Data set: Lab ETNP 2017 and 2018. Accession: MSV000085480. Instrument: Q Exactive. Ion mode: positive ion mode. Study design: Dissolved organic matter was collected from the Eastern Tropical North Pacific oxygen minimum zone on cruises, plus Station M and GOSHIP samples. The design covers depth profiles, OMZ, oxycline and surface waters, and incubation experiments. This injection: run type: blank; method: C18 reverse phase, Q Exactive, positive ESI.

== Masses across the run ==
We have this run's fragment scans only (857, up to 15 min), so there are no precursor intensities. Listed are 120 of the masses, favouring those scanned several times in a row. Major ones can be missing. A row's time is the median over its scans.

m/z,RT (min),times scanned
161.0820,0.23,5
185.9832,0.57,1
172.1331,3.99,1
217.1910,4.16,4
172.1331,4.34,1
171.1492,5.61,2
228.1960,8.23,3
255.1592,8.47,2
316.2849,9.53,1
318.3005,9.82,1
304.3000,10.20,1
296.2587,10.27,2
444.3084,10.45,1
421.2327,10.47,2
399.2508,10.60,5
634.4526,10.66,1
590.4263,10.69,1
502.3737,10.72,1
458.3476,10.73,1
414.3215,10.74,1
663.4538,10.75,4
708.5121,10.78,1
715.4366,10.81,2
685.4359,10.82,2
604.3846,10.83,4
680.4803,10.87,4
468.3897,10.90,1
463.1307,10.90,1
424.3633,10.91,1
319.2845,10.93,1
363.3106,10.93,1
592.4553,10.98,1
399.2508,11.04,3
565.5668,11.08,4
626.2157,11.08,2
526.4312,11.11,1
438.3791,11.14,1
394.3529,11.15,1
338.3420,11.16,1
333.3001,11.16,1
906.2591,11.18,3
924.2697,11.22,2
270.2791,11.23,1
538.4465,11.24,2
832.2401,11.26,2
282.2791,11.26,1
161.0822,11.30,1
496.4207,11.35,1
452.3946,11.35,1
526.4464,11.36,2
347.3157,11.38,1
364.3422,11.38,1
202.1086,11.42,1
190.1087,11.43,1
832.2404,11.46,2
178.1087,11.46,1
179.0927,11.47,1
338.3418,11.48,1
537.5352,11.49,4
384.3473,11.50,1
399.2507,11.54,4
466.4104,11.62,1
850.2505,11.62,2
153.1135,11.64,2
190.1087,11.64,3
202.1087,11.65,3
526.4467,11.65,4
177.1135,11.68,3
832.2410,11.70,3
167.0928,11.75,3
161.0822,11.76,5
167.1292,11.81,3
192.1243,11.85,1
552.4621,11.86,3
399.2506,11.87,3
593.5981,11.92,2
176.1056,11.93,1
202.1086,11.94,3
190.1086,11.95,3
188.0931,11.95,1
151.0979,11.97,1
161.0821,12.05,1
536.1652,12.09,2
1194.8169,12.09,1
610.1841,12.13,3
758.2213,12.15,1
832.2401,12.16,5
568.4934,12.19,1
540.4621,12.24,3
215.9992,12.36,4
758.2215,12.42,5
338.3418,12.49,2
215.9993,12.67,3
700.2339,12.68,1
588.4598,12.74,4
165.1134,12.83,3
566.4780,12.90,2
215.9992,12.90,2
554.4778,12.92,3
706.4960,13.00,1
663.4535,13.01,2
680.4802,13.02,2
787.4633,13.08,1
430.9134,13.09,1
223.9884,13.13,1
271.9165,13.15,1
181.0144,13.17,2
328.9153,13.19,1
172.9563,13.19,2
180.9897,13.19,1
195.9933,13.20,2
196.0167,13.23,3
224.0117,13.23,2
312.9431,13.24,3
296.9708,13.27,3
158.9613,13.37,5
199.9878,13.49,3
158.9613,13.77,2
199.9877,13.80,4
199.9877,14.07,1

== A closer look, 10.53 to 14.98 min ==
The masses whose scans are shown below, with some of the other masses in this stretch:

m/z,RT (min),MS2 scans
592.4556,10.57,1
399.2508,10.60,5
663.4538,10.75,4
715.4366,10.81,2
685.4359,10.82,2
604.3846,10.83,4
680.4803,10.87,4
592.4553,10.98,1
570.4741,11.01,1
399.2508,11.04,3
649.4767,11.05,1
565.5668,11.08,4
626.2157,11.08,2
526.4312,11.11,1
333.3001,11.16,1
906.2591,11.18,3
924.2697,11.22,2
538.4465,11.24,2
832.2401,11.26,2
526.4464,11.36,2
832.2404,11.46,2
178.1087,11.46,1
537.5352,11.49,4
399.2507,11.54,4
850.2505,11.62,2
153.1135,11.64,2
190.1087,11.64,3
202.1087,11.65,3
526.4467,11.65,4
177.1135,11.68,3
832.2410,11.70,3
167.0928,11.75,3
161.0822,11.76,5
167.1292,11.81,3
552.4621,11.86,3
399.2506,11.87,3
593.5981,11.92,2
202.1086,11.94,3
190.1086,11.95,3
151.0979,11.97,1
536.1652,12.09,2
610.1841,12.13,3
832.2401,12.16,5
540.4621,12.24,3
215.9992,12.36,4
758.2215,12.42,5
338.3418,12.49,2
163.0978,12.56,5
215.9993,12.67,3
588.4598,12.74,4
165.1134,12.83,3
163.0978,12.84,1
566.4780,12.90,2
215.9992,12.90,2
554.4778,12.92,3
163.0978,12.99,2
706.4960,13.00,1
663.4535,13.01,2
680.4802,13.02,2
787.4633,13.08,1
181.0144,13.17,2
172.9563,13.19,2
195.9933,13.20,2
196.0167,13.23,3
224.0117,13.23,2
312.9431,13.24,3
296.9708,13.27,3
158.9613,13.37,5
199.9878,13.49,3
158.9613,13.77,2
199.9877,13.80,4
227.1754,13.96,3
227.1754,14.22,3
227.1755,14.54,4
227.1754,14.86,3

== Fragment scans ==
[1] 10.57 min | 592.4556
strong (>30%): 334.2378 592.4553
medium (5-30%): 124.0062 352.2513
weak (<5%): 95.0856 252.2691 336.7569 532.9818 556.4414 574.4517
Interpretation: The ion is C33H63NNaO6+. Another ion of the same compound would help confirm this.

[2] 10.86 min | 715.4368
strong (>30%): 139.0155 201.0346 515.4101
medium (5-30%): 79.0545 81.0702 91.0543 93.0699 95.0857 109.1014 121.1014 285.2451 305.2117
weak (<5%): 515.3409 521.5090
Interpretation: Not annotated.

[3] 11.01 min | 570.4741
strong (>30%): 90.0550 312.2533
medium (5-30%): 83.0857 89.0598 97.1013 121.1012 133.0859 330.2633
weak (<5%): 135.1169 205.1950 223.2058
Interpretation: C33H64NO6+; most likely C33H63NO6 as [M+H]+. No structure assigned. Confidence 0.84. Likely class: Carboxylic acids and derivatives.
Possible structures for C33H63NO6 [M+H]+ (probability):
  COC(=O)CNC(=O)CC(CCCCCCCCCC(C)C)OC(=O)CC(O)CCCCCCCCCC(C)C (in silico) 14%
  CC(C)CCCCCCCCCCC(CC(=O)NCC(=O)O)OC(=O)CC(O)CCCCCCCCCC(C)C (in silico) 3%
  none of these 83%
Assigned peaks:
  83.0857: C6H11+
  90.0550: C3H8NO2+
  97.1013: C7H13+
  121.1012: C9H13+
  135.1169: C10H15+
  205.1950: C15H25+
  223.2058: C15H27O+
  312.2533: C18H34NO3+
  330.2633: C18H36NO4+

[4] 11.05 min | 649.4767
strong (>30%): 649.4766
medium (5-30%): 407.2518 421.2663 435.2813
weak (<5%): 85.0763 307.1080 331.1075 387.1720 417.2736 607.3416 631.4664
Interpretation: C35H66N2NaO7+; most likely C35H66N2O7 as [M+Na]+. No structure assigned.

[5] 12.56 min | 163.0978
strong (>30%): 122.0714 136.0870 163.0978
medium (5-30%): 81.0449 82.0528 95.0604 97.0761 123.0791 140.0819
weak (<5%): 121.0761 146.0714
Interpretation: The ion is C8H11N4+. Confidence 1.00.
Assigned peaks:
  81.0449: C4H5N2+ loss of C4H6N2
  95.0604: C5H7N2+ loss of C3H4N2
  97.0761: C5H9N2+ loss of C3H2N2
  121.0761: C7H9N2+ loss of CH2N2
  122.0714: C6H8N3+ loss of C2H3N
  123.0791: C6H9N3+•
  136.0870: C7H10N3+ loss of HCN
  146.0714: C8H8N3+ loss of NH3
  163.0978: C8H11N4+ precursor

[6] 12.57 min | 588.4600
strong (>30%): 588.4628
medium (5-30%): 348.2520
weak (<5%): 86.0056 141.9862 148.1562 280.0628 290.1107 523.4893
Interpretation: C34H63NNaO5+; most likely C34H63NO5 as [M+Na]+. No structure assigned. Another ion of the same compound would help confirm this. Confidence 0.92.
Assigned peaks:
  348.2520: C19H35NNaO3+
  588.4628: C34H63NNaO5+ precursor

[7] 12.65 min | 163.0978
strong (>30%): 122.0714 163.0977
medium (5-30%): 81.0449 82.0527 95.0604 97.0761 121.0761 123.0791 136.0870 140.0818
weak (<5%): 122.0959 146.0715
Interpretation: The ion is C8H11N4+. Confidence 1.00.
Assigned peaks:
  81.0449: C4H5N2+ loss of C4H6N2
  95.0604: C5H7N2+ loss of C3H4N2
  97.0761: C5H9N2+ loss of C3H2N2
  121.0761: C7H9N2+ loss of CH2N2
  122.0714: C6H8N3+ loss of C2H3N
  123.0791: C6H9N3+•
  136.0870: C7H10N3+ loss of HCN
  146.0715: C8H8N3+ loss of NH3
  163.0977: C8H11N4+ precursor

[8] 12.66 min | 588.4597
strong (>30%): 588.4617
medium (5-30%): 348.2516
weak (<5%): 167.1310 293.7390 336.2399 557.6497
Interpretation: C34H63NNaO5+; most likely C34H63NO5 as [M+Na]+. No structure assigned. Confidence 0.91. Likely class: Carboxylic acids and derivatives. Another ion of the same compound would help confirm this.
Assigned peaks:
  348.2516: C19H35NNaO3+
  588.4617: C34H63NNaO5+ precursor

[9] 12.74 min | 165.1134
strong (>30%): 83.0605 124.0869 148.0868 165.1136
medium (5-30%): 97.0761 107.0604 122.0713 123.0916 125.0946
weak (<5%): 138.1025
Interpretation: The ion is C8H13N4+. Confidence 1.00.
Assigned peaks:
  83.0605: C4H7N2+ loss of C4H6N2
  97.0761: C5H9N2+ loss of C3H4N2
  107.0604: C6H7N2+ loss of C2H6N2
  122.0713: C6H8N3+ loss of C2H5N
  123.0916: C7H11N2+ loss of CH2N2
  124.0869: C6H10N3+ loss of C2H3N
  138.1025: C7H12N3+ loss of HCN
  148.0868: C8H10N3+ loss of NH3
  165.1136: C8H13N4+ precursor

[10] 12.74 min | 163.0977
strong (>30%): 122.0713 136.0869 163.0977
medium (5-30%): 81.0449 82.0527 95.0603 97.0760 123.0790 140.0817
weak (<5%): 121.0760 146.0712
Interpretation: The ion is C8H11N4+. Confidence 1.00.
Assigned peaks:
  81.0449: C4H5N2+ loss of C4H6N2
  95.0603: C5H7N2+ loss of C3H4N2
  97.0760: C5H9N2+ loss of C3H2N2
  121.0760: C7H9N2+ loss of CH2N2
  122.0713: C6H8N3+ loss of C2H3N
  123.0790: C6H9N3+•
  136.0869: C7H10N3+ loss of HCN
  146.0712: C8H8N3+ loss of NH3
  163.0977: C8H11N4+ precursor

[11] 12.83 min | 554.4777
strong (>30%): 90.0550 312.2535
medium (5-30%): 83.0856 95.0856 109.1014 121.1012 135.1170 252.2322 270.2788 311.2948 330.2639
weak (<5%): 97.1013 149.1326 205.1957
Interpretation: The ion is C33H64NO5+. Confidence 1.00. Likely class: Carboxylic acids and derivatives.
Assigned peaks:
  83.0856: C6H11+
  90.0550: C3H8NO2+
  95.0856: C7H11+
  97.1013: C7H13+
  109.1014: C8H13+
  121.1012: C9H13+
  135.1170: C10H15+
  149.1326: C11H17+
  205.1957: C15H25+
  252.2322: C16H30NO+
  270.2788: C17H36NO+
  311.2948: C20H39O2+
  312.2535: C18H34NO3+
  330.2639: C18H36NO4+

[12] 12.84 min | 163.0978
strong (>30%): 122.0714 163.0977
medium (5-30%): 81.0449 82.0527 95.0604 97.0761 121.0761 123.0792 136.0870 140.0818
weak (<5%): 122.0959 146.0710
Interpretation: The ion is C8H11N4+. Confidence 1.00.
Assigned peaks:
  81.0449: C4H5N2+ loss of C4H6N2
  95.0604: C5H7N2+ loss of C3H4N2
  97.0761: C5H9N2+ loss of C3H2N2
  121.0761: C7H9N2+ loss of CH2N2
  122.0714: C6H8N3+ loss of C2H3N
  123.0792: C6H9N3+•
  136.0870: C7H10N3+ loss of HCN
  146.0710: C8H8N3+ loss of NH3
  163.0977: C8H11N4+ precursor

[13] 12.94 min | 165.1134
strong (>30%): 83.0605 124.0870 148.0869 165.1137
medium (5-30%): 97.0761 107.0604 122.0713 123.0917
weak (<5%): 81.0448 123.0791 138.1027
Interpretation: The ion is C8H13N4+. Confidence 1.00.
Assigned peaks:
  81.0448: C4H5N2+ loss of C4H8N2
  83.0605: C4H7N2+ loss of C4H6N2
  97.0761: C5H9N2+ loss of C3H4N2
  107.0604: C6H7N2+ loss of C2H6N2
  122.0713: C6H8N3+ loss of C2H5N
  123.0917: C7H11N2+ loss of CH2N2
  124.0870: C6H10N3+ loss of C2H3N
  138.1027: C7H12N3+ loss of HCN
  148.0869: C8H10N3+ loss of NH3
  165.1137: C8H13N4+ precursor

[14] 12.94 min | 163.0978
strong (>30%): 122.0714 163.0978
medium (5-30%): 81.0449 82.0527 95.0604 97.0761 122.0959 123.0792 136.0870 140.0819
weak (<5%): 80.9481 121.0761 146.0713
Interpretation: The ion is C8H11N4+. Confidence 1.00.
Assigned peaks:
  81.0449: C4H5N2+ loss of C4H6N2
  95.0604: C5H7N2+ loss of C3H4N2
  97.0761: C5H9N2+ loss of C3H2N2
  121.0761: C7H9N2+ loss of CH2N2
  122.0714: C6H8N3+ loss of C2H3N
  123.0792: C6H9N3+•
  136.0870: C7H10N3+ loss of HCN
  146.0713: C8H8N3+ loss of NH3
  163.0978: C8H11N4+ precursor

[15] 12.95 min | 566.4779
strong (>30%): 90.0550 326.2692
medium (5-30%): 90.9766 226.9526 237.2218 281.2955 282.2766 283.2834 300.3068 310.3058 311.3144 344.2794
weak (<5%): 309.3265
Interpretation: C34H64NO5+; most likely C34H63NO5 as [M+H]+. No structure assigned. Confidence 0.93. Likely class: Carboxylic acids and derivatives.
Possible structures for C34H63NO5 [M+H]+ (probability):
  COC(=O)CNC(=O)CC(CCCCCCCCCCC(C)C)OC(=O)CCC=CCCCCCCCC(C)C (in silico) 21%
  none of these 79%
Assigned peaks:
  90.0550: C3H8NO2+
  237.2218: C16H29O+
  326.2692: C19H36NO3+
  344.2794: C19H38NO4+

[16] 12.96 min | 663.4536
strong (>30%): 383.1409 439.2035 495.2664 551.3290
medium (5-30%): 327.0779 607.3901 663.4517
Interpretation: [M+H]+, C42H63O4P, CC(C)(C)c1ccc(OP(=O)(Oc2ccc(C(C)(C)C)cc2C(C)(C)C)Oc2ccc(C(C)(C)C)cc2C(C)(C)C)c(C(C)(C)C)c1, Tris(2,4-di-tert-butylphenyl)phosphate [level 2].
Assigned peaks:
  383.1409: C22H24O4P+
  439.2035: C26H32O4P+
  495.2664: C30H40O4P+
  551.3290: C34H48O4P+
  607.3901: C38H56O4P+ loss of C4H8
  663.4517: C42H64O4P+ precursor

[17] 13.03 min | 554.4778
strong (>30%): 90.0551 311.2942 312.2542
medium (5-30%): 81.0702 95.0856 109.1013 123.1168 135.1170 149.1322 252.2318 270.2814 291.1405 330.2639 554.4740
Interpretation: The ion is C33H64NO5+. Confidence 1.00. Likely class: Carboxylic acids and derivatives.
Assigned peaks:
  81.0702: C6H9+
  90.0551: C3H8NO2+
  95.0856: C7H11+
  109.1013: C8H13+
  123.1168: C9H15+
  135.1170: C10H15+
  149.1322: C11H17+
  252.2318: C16H30NO+
  311.2942: C20H39O2+
  312.2542: C18H34NO3+
  330.2639: C18H36NO4+
  554.4740: C33H64NO5+ precursor

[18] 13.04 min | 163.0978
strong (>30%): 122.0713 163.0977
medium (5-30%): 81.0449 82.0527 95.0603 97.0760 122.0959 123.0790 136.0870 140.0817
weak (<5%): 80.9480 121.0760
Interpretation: The ion is C8H11N4+. Confidence 1.00.
Assigned peaks:
  81.0449: C4H5N2+ loss of C4H6N2
  95.0603: C5H7N2+ loss of C3H4N2
  97.0760: C5H9N2+ loss of C3H2N2
  121.0760: C7H9N2+ loss of CH2N2
  122.0713: C6H8N3+ loss of C2H3N
  123.0790: C6H9N3+•
  136.0870: C7H10N3+ loss of HCN
  163.0977: C8H11N4+ precursor

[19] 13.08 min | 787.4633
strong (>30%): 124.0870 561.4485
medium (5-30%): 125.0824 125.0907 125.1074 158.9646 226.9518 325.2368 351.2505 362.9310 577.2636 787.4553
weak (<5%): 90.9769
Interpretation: Unknown.

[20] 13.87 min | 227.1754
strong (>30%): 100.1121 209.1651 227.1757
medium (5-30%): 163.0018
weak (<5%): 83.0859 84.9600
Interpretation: C12H23N2O2+; most likely C12H22N2O2 as [M+H]+. No structure assigned. Confidence 0.93.
Possible structures for C12H22N2O2 [M+H]+ (probability):
  1,8-diazacyclotetradecane-2,7-dione, O=C1CCCCC(=O)NCCCCCCN1 32%
  none of these 68%
Assigned peaks:
  83.0859: C6H11+
  100.1121: C6H14N+
  209.1651: C12H21N2O+ loss of H2O
  227.1757: C12H23N2O2+ precursor

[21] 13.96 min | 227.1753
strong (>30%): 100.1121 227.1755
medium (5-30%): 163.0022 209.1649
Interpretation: The ion is C12H23N2O2+. Confidence 1.00.
Assigned peaks:
  100.1121: C6H14N+
  209.1649: C12H21N2O+ loss of H2O
  227.1755: C12H23N2O2+ precursor

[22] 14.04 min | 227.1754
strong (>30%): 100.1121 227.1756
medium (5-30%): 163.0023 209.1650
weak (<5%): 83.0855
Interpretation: The ion is C12H23N2O2+. Confidence 1.00.
Assigned peaks:
  83.0855: C6H11+
  100.1121: C6H14N+
  209.1650: C12H21N2O+ loss of H2O
  227.1756: C12H23N2O2+ precursor

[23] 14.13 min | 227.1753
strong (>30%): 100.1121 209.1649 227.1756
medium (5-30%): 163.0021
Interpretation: The ion is C12H23N2O2+. Confidence 1.00.
Assigned peaks:
  100.1121: C6H14N+
  209.1649: C12H21N2O+ loss of H2O
  227.1756: C12H23N2O2+ precursor

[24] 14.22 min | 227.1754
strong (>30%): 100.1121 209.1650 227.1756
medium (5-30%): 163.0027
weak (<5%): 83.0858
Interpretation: The ion is C12H23N2O2+. Confidence 1.00.
Assigned peaks:
  83.0858: C6H11+
  100.1121: C6H14N+
  209.1650: C12H21N2O+ loss of H2O
  227.1756: C12H23N2O2+ precursor

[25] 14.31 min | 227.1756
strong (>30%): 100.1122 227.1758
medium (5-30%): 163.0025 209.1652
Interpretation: The ion is C12H23N2O2+. Confidence 1.00.
Assigned peaks:
  100.1122: C6H14N+
  209.1652: C12H21N2O+ loss of H2O
  227.1758: C12H23N2O2+ precursor

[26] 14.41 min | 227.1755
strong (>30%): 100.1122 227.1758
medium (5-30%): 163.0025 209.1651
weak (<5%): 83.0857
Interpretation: The ion is C12H23N2O2+. Confidence 1.00.
Assigned peaks:
  83.0857: C6H11+
  100.1122: C6H14N+
  209.1651: C12H21N2O+ loss of H2O
  227.1758: C12H23N2O2+ precursor

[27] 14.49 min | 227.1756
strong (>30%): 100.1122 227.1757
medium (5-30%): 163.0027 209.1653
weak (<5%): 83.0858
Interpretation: The ion is C12H23N2O2+. Confidence 1.00.
Assigned peaks:
  83.0858: C6H11+
  100.1122: C6H14N+
  209.1653: C12H21N2O+ loss of H2O
  227.1757: C12H23N2O2+ precursor

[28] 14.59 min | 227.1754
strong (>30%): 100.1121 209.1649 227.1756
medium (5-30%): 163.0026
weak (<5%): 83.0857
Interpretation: The ion is C12H23N2O2+. Confidence 1.00.
Assigned peaks:
  83.0857: C6H11+
  100.1121: C6H14N+
  209.1649: C12H21N2O+ loss of H2O
  227.1756: C12H23N2O2+ precursor

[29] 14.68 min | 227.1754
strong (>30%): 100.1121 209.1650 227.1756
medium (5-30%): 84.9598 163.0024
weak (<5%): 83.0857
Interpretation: C12H23N2O2+; most likely C12H22N2O2 as [M+H]+. No structure assigned. Confidence 0.93.
Possible structures for C12H22N2O2 [M+H]+ (probability):
  1,8-diazacyclotetradecane-2,7-dione, O=C1CCCCC(=O)NCCCCCCN1 32%
  none of these 68%
Assigned peaks:
  83.0857: C6H11+
  100.1121: C6H14N+
  209.1650: C12H21N2O+ loss of H2O
  227.1756: C12H23N2O2+ precursor

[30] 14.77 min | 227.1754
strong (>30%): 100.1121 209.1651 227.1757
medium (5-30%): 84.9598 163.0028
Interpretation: The ion is C12H23N2O2+. Confidence 1.00.
Assigned peaks:
  100.1121: C6H14N+
  209.1651: C12H21N2O+ loss of H2O
  227.1757: C12H23N2O2+ precursor

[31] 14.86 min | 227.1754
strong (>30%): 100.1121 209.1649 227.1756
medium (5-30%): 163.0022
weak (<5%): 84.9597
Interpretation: C12H23N2O2+; most likely C12H22N2O2 as [M+H]+. No structure assigned. Confidence 0.93.
Possible structures for C12H22N2O2 [M+H]+ (probability):
  1,8-diazacyclotetradecane-2,7-dione, O=C1CCCCC(=O)NCCCCCCN1 32%
  none of these 68%
Assigned peaks:
  100.1121: C6H14N+
  209.1649: C12H21N2O+ loss of H2O
  227.1756: C12H23N2O2+ precursor

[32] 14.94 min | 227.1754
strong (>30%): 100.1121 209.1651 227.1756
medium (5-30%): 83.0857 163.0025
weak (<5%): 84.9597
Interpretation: The ion is C12H23N2O2+. Confidence 1.00.
Assigned peaks:
  83.0857: C6H11+
  100.1121: C6H14N+
  209.1651: C12H21N2O+ loss of H2O
  227.1756: C12H23N2O2+ precursor

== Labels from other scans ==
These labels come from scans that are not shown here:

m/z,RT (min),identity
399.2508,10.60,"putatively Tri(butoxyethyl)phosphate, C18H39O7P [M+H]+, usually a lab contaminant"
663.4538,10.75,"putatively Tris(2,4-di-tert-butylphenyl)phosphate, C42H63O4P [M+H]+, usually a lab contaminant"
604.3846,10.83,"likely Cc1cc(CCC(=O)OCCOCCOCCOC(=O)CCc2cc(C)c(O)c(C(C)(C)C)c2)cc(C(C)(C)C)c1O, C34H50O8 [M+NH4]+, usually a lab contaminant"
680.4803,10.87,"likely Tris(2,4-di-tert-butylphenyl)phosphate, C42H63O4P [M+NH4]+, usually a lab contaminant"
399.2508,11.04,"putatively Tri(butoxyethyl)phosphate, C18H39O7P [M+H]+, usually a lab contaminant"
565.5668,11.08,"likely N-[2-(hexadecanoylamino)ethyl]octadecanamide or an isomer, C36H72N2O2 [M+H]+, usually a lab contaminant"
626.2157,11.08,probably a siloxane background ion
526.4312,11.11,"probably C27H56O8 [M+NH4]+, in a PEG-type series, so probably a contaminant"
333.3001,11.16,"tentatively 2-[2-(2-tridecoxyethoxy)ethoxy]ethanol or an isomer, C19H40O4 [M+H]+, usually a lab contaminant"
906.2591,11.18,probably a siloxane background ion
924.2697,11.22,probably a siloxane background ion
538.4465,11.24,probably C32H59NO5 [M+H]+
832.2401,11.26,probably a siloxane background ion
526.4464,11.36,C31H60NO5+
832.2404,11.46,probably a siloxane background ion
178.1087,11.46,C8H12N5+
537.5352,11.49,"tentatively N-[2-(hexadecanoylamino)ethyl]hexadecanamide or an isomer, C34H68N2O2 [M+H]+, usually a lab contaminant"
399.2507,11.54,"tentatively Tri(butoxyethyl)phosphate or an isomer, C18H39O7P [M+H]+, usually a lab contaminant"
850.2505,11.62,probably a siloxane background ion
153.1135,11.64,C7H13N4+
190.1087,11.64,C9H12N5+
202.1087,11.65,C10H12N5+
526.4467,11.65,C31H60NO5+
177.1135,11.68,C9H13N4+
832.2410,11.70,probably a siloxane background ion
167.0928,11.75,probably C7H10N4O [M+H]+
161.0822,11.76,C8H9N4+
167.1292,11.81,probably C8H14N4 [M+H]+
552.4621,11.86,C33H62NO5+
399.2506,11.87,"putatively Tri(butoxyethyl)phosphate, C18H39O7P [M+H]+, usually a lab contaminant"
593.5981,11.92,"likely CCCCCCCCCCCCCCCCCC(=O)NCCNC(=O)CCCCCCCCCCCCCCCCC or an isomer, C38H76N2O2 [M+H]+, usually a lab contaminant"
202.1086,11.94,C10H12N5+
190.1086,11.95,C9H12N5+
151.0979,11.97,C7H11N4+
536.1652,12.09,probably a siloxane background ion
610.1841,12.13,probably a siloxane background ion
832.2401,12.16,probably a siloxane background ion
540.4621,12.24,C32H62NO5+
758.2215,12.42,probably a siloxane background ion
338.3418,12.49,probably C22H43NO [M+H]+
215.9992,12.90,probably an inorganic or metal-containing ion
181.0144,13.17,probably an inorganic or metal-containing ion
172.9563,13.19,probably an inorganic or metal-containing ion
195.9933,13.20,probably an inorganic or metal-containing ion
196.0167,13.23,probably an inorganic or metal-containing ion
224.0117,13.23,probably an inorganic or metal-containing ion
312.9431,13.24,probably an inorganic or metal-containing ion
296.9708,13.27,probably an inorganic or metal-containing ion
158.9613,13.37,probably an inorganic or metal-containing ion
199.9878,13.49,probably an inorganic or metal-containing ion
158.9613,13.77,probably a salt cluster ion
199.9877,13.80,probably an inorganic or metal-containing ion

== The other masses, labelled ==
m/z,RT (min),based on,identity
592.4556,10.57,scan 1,probably C33H63NNaO6+
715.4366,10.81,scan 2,no label
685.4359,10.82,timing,"probably [M+Na]+ of the molecule that gives 663.4538 (putatively Tris(2,4-di-tert-butylphenyl)phosphate), usually a lab contaminant"
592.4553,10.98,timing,probably [M+Na]+ of the molecule that gives 570.4741 (C33H63NO6)
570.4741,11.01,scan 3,probably C33H63NO6 [M+H]+
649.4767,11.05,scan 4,probably C35H66N2O7 [M+Na]+
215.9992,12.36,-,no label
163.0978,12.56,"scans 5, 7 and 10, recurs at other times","C8H11N4+ (perhaps background, or a peak's tail)"
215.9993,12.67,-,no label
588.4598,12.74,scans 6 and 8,probably C34H63NO5 [M+Na]+
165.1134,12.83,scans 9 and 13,C8H13N4+
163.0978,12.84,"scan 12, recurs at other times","C8H11N4+ (perhaps background, or a peak's tail)"
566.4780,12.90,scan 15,probably C34H63NO5 [M+H]+
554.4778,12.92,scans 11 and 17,C33H64NO5+
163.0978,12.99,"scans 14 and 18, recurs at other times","C8H11N4+ (perhaps background, or a peak's tail)"
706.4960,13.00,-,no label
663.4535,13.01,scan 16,"putatively Tris(2,4-di-tert-butylphenyl)phosphate, C42H63O4P [M+H]+, usually a lab contaminant"
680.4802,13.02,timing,"probably [M+NH4]+ of the molecule that gives 663.4535 (putatively Tris(2,4-di-tert-butylphenyl)phosphate), usually a lab contaminant"
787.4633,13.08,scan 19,no label
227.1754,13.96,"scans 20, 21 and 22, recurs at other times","probably C12H22N2O2 [M+H]+ (perhaps background, or a peak's tail)"
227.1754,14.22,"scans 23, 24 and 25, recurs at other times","C12H23N2O2+ (perhaps background, or a peak's tail)"
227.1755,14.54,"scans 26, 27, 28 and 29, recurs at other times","probably C12H22N2O2 [M+H]+ (perhaps background, or a peak's tail)"
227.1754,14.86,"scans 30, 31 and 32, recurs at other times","probably C12H22N2O2 [M+H]+ (perhaps background, or a peak's tail)"

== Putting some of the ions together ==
- At 10.75 min, 2 masses probably come from one molecule, putatively Tris(2,4-di-tert-butylphenyl)phosphate (C42H63O4P), usually a lab contaminant: 663.4538 [M+H]+ and 685.4359 [M+Na]+.
- At 11.01 min, 2 masses probably come from one molecule, C33H63NO6: 570.4741 [M+H]+ and 592.4553 [M+Na]+.
- At 13.01 min, 2 masses probably come from one molecule, putatively Tris(2,4-di-tert-butylphenyl)phosphate (C42H63O4P), usually a lab contaminant: 663.4535 [M+H]+ and 680.4802 [M+NH4]+.